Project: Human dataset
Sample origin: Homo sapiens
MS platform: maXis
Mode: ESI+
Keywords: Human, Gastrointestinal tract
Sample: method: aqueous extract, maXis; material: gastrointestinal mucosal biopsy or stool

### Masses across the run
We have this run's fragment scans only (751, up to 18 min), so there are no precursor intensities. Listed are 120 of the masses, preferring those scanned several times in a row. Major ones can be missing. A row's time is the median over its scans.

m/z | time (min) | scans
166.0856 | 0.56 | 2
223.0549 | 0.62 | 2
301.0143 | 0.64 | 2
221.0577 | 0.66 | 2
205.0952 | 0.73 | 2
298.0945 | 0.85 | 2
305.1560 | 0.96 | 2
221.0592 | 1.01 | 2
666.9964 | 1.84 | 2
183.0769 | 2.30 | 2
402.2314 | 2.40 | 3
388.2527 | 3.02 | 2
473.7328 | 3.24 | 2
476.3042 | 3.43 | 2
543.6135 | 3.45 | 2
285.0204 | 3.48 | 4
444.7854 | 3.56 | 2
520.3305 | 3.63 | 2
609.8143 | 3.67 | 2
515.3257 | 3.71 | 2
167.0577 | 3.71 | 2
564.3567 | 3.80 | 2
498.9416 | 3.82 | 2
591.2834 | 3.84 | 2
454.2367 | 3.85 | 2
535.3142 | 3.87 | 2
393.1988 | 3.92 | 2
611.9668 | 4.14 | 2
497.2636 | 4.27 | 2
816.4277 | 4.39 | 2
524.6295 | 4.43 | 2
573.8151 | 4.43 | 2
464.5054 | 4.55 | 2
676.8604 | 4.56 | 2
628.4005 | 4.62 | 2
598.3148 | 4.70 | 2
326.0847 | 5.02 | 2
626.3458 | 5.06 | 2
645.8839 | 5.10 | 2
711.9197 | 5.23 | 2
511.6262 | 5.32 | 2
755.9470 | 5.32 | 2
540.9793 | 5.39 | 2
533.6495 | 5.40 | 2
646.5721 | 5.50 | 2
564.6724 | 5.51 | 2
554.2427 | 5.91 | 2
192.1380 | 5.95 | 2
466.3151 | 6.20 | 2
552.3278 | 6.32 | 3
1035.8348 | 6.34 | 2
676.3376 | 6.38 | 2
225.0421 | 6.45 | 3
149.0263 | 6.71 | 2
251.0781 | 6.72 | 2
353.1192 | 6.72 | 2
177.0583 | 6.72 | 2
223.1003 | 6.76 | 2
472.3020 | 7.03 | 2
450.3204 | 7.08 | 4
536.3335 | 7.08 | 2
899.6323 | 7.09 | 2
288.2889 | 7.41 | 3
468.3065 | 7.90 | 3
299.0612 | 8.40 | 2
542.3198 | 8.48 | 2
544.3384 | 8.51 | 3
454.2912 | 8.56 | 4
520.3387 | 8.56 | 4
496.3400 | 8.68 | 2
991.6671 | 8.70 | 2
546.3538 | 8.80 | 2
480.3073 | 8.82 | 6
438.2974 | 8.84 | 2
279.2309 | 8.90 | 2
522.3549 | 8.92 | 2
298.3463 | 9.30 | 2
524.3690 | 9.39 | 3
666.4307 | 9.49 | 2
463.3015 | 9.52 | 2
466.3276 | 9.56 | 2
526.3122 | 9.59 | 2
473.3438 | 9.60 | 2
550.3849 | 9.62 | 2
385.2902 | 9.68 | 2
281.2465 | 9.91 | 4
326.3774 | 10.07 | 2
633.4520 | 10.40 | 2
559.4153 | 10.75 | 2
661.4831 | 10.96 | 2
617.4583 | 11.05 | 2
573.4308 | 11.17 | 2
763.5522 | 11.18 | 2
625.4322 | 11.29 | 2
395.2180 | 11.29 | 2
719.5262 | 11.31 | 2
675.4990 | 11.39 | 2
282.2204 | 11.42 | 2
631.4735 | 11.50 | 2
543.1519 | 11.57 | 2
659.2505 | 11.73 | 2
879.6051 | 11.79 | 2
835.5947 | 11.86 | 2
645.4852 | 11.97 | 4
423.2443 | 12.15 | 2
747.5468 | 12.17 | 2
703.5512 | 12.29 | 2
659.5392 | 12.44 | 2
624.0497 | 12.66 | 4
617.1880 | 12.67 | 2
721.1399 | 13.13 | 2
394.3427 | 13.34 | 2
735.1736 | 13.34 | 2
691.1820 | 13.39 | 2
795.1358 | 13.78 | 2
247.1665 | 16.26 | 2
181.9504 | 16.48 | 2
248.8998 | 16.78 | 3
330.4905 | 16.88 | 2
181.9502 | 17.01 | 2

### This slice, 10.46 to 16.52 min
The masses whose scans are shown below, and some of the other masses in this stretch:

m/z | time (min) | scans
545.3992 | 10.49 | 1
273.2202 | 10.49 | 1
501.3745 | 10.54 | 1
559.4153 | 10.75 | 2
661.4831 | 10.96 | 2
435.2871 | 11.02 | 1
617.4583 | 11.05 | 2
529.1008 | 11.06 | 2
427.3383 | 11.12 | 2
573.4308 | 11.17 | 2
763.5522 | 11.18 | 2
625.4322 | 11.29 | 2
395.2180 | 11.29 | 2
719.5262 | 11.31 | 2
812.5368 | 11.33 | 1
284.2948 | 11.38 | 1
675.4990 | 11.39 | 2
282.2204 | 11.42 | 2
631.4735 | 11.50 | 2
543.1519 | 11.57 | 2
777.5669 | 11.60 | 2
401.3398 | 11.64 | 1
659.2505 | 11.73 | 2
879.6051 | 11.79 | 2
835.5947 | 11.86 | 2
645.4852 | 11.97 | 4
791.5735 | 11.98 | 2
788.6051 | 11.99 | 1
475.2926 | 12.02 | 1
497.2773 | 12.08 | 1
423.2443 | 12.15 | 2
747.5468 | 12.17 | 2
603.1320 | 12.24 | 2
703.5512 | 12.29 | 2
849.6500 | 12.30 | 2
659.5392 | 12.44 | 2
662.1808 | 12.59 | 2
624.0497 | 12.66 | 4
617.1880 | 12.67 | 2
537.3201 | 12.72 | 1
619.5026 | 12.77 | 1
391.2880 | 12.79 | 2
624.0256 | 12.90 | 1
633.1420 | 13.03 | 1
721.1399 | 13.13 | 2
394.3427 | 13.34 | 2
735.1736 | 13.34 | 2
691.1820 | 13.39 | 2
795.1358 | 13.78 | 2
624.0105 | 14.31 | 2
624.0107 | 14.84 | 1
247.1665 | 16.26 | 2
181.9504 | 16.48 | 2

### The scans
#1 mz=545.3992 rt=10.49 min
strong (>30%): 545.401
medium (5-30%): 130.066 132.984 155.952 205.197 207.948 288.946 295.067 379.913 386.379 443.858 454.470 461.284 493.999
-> Best ion formula, uncertain: C28H58NaO8+. Another ion of the same compound would help confirm this.

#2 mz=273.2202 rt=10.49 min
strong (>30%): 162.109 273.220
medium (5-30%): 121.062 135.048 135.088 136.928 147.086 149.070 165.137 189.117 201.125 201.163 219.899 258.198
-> Best ion formula, uncertain: C19H29O+. Some main peaks are unassigned, so the spectrum may be mixed.

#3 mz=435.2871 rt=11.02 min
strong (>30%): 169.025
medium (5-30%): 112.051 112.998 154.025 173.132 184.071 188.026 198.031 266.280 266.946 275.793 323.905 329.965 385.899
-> Best ion formula, uncertain: C22H44O6P+. A better scan would help confirm this. Some main peaks are unassigned, so the spectrum may be mixed.

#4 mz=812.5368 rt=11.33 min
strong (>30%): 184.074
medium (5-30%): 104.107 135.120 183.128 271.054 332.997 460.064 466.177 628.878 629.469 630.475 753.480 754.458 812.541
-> Likely formula C44H78NO10P ([M+H]+, ion C44H79NO10P+). A better scan would help confirm this. Estimated probability 0.77.
Peaks: 812.541: C44H79NO10P+ (precursor); 754.458: C40H69NO10P+ (C4H10 lost); 332.997: C11H10O10P+; 104.107: C5H14NO+

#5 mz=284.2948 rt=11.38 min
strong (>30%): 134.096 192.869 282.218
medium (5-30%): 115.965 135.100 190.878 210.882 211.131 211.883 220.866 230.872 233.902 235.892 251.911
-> Best ion formula, uncertain: C18H38NO+. Some main peaks are unassigned, so the spectrum may be mixed.

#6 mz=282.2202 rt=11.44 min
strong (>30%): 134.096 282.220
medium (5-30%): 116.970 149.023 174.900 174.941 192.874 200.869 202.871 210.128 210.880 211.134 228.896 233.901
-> Best ion formula, uncertain: C20H28N+. Some main peaks are unassigned, so the spectrum may be mixed.

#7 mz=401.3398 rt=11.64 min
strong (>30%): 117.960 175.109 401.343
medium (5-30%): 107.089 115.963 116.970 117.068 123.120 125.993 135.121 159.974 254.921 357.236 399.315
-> No confident formula. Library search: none.

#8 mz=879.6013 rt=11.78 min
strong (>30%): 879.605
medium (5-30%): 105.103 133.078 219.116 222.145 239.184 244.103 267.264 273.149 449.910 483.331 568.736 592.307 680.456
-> Best ion formula, uncertain: C48H89NaO10P+. Another ion of the same compound would help confirm this.

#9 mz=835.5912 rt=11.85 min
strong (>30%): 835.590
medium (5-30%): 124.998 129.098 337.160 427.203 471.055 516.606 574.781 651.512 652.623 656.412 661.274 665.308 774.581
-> Best ion formula, uncertain: C47H84N2O8P+. A better scan would help confirm this.

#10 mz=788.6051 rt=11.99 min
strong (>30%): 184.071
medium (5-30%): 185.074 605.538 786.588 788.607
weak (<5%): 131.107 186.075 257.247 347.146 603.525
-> Best ion formula, uncertain: C44H85NO8P+. What was isolated is the M+2 isotope of that ion. Estimated probability 0.72.

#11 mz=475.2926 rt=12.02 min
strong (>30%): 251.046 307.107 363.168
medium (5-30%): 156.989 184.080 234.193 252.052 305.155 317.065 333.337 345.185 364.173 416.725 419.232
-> Best ion formula, uncertain: C28H44O4P+. A better scan would help confirm this. Estimated probability 0.69.
Chance of each structure for C28H43O4P [M+H]+: CC(C)(C)CC(C)(C)c1ccc(OP(=O)(O)Oc2ccc(C(C)(C)CC(C)(C)C)cc2)cc1 0.19; bis(2,4-ditert-butylphenyl) hydrogen phosphate, CC(C)(C)c1ccc(OP(=O)(O)Oc2ccc(C(C)(C)C)cc2C(C)(C)C)c(C(C)(C)C)c1 0.06; bis(4-tert-butylphenyl) 2-ethylhexyl phosphate, CCCCC(CC)COP(=O)(Oc1ccc(C(C)(C)C)cc1)Oc1ccc(C(C)(C)C)cc1 0.05; bis(4-octylphenyl) hydrogen phosphate, CCCCCCCCc1ccc(OP(=O)(O)Oc2ccc(CCCCCCCC)cc2)cc1 0.04; not listed 0.66
Peaks: 419.232: C24H36O4P+ (C4H8 lost); 363.168: C20H28O4P+ (C8H16 lost); 307.107: C16H20O4P+ (C12H24 lost); 251.046: C12H12O4P+

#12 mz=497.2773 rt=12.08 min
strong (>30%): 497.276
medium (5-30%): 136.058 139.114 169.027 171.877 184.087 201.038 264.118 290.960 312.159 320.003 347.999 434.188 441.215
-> Composition C28H43NaO4P+; not identified further. Another ion of the same compound would help confirm this.

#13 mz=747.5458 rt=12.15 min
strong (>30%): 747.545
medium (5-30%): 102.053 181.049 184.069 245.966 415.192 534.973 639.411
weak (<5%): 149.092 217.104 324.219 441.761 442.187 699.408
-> Best ion formula, uncertain: C43H76N2O6P+. A better scan would help confirm this.

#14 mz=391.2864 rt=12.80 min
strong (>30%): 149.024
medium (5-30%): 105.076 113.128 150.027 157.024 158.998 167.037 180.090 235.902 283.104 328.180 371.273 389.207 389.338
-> Composition C24H39O4+; not identified further. A better scan would help confirm this. Some main peaks are unassigned, so the spectrum may be mixed.

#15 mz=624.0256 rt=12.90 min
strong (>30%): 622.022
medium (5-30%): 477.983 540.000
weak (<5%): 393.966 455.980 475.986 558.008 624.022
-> Reads as inorganic or metal-containing ion. Estimated probability 0.80.

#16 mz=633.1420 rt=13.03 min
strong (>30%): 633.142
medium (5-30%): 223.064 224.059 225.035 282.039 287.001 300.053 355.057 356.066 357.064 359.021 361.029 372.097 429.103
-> Best ion formula, uncertain: C27H30NaO16+. A better scan would help confirm this. Estimated probability 0.82.
Peaks: 633.142: C27H30NaO16+ (precursor); 429.103: C18H21O12+; 361.029: C18H10NaO7+; 225.035: C8H10NaO6+

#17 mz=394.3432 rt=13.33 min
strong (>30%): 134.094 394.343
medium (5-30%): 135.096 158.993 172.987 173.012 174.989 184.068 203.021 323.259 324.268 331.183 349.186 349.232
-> Best ion formula, uncertain: C28H44N+. A better scan would help confirm this.

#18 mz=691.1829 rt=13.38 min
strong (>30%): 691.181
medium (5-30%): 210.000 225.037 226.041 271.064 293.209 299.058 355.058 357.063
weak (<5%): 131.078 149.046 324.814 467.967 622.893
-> Best ion formula, uncertain: C30H36NaO17+. Estimated probability 0.53.
Peaks: 691.181: C30H36NaO17+ (precursor); 271.064: C8H15O10+

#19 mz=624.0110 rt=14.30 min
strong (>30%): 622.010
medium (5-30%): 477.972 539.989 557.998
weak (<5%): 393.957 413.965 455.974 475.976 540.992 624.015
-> Reads as inorganic or metal-containing ion. Estimated probability 0.80.

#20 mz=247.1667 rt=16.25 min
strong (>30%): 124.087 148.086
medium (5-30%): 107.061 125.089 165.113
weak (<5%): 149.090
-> Best ion formula, uncertain: C12H19N6+. Estimated probability 0.74.
Peaks: 165.113: C8H13N4+ (C4H6N2 lost); 148.086: C8H10N3+ (C4H9N3 lost); 124.087: C6H10N3+ (C6H9N3 lost); 107.061: C6H7N2+ (C6H12N4 lost)

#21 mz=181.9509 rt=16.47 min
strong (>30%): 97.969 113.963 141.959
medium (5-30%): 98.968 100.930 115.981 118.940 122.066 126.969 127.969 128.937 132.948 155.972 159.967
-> Reads as inorganic or metal-containing ion. Estimated probability 0.80.

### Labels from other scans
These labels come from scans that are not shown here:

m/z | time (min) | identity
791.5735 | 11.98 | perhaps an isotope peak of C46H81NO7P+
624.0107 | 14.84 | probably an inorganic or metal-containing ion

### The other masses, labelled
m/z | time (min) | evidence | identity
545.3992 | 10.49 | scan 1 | tentatively C28H58NaO8+
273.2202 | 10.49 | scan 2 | tentatively C19H29O+ (the spectrum may be mixed)
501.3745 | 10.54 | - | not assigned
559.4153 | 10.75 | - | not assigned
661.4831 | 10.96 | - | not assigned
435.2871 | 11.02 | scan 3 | tentatively C22H44O6P+ (the spectrum may be mixed)
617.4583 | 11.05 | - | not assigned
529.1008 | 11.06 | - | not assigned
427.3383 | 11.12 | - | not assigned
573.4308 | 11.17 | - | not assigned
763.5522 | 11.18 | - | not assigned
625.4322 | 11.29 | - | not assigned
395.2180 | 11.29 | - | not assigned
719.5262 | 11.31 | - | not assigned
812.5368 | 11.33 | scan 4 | probably C44H78NO10P [M+H]+
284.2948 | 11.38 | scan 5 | tentatively C18H38NO+ (the spectrum may be mixed)
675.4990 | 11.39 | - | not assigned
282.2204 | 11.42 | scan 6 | tentatively C20H28N+ (the spectrum may be mixed)
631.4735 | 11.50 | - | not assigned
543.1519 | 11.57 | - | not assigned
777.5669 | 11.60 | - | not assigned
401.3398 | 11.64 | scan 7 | not assigned
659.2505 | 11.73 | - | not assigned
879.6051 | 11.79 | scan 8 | tentatively C48H89NaO10P+
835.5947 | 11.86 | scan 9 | tentatively C47H84N2O8P+
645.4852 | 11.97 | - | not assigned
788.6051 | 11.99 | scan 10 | perhaps an isotope peak of C44H85NO8P+
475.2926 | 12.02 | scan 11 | tentatively C28H44O4P+
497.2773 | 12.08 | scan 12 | probably C28H43NaO4P+
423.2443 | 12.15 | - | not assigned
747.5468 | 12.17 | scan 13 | tentatively C43H76N2O6P+
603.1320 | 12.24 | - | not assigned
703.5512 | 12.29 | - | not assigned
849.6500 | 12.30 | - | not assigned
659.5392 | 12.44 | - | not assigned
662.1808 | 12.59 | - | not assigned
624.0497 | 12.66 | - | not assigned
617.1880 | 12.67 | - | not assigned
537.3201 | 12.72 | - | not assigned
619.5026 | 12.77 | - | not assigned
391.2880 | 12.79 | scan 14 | probably C24H39O4+ (the spectrum may be mixed)
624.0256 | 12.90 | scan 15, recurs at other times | probably an inorganic or metal-containing ion (perhaps background, or a peak's tail)
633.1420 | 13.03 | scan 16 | tentatively C27H30NaO16+
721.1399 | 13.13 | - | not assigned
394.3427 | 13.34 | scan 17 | tentatively C28H44N+
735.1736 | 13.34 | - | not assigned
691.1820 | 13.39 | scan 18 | tentatively C30H36NaO17+
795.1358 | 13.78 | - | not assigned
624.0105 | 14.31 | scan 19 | probably an inorganic or metal-containing ion
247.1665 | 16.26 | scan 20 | tentatively C12H19N6+
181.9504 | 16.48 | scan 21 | probably an inorganic or metal-containing ion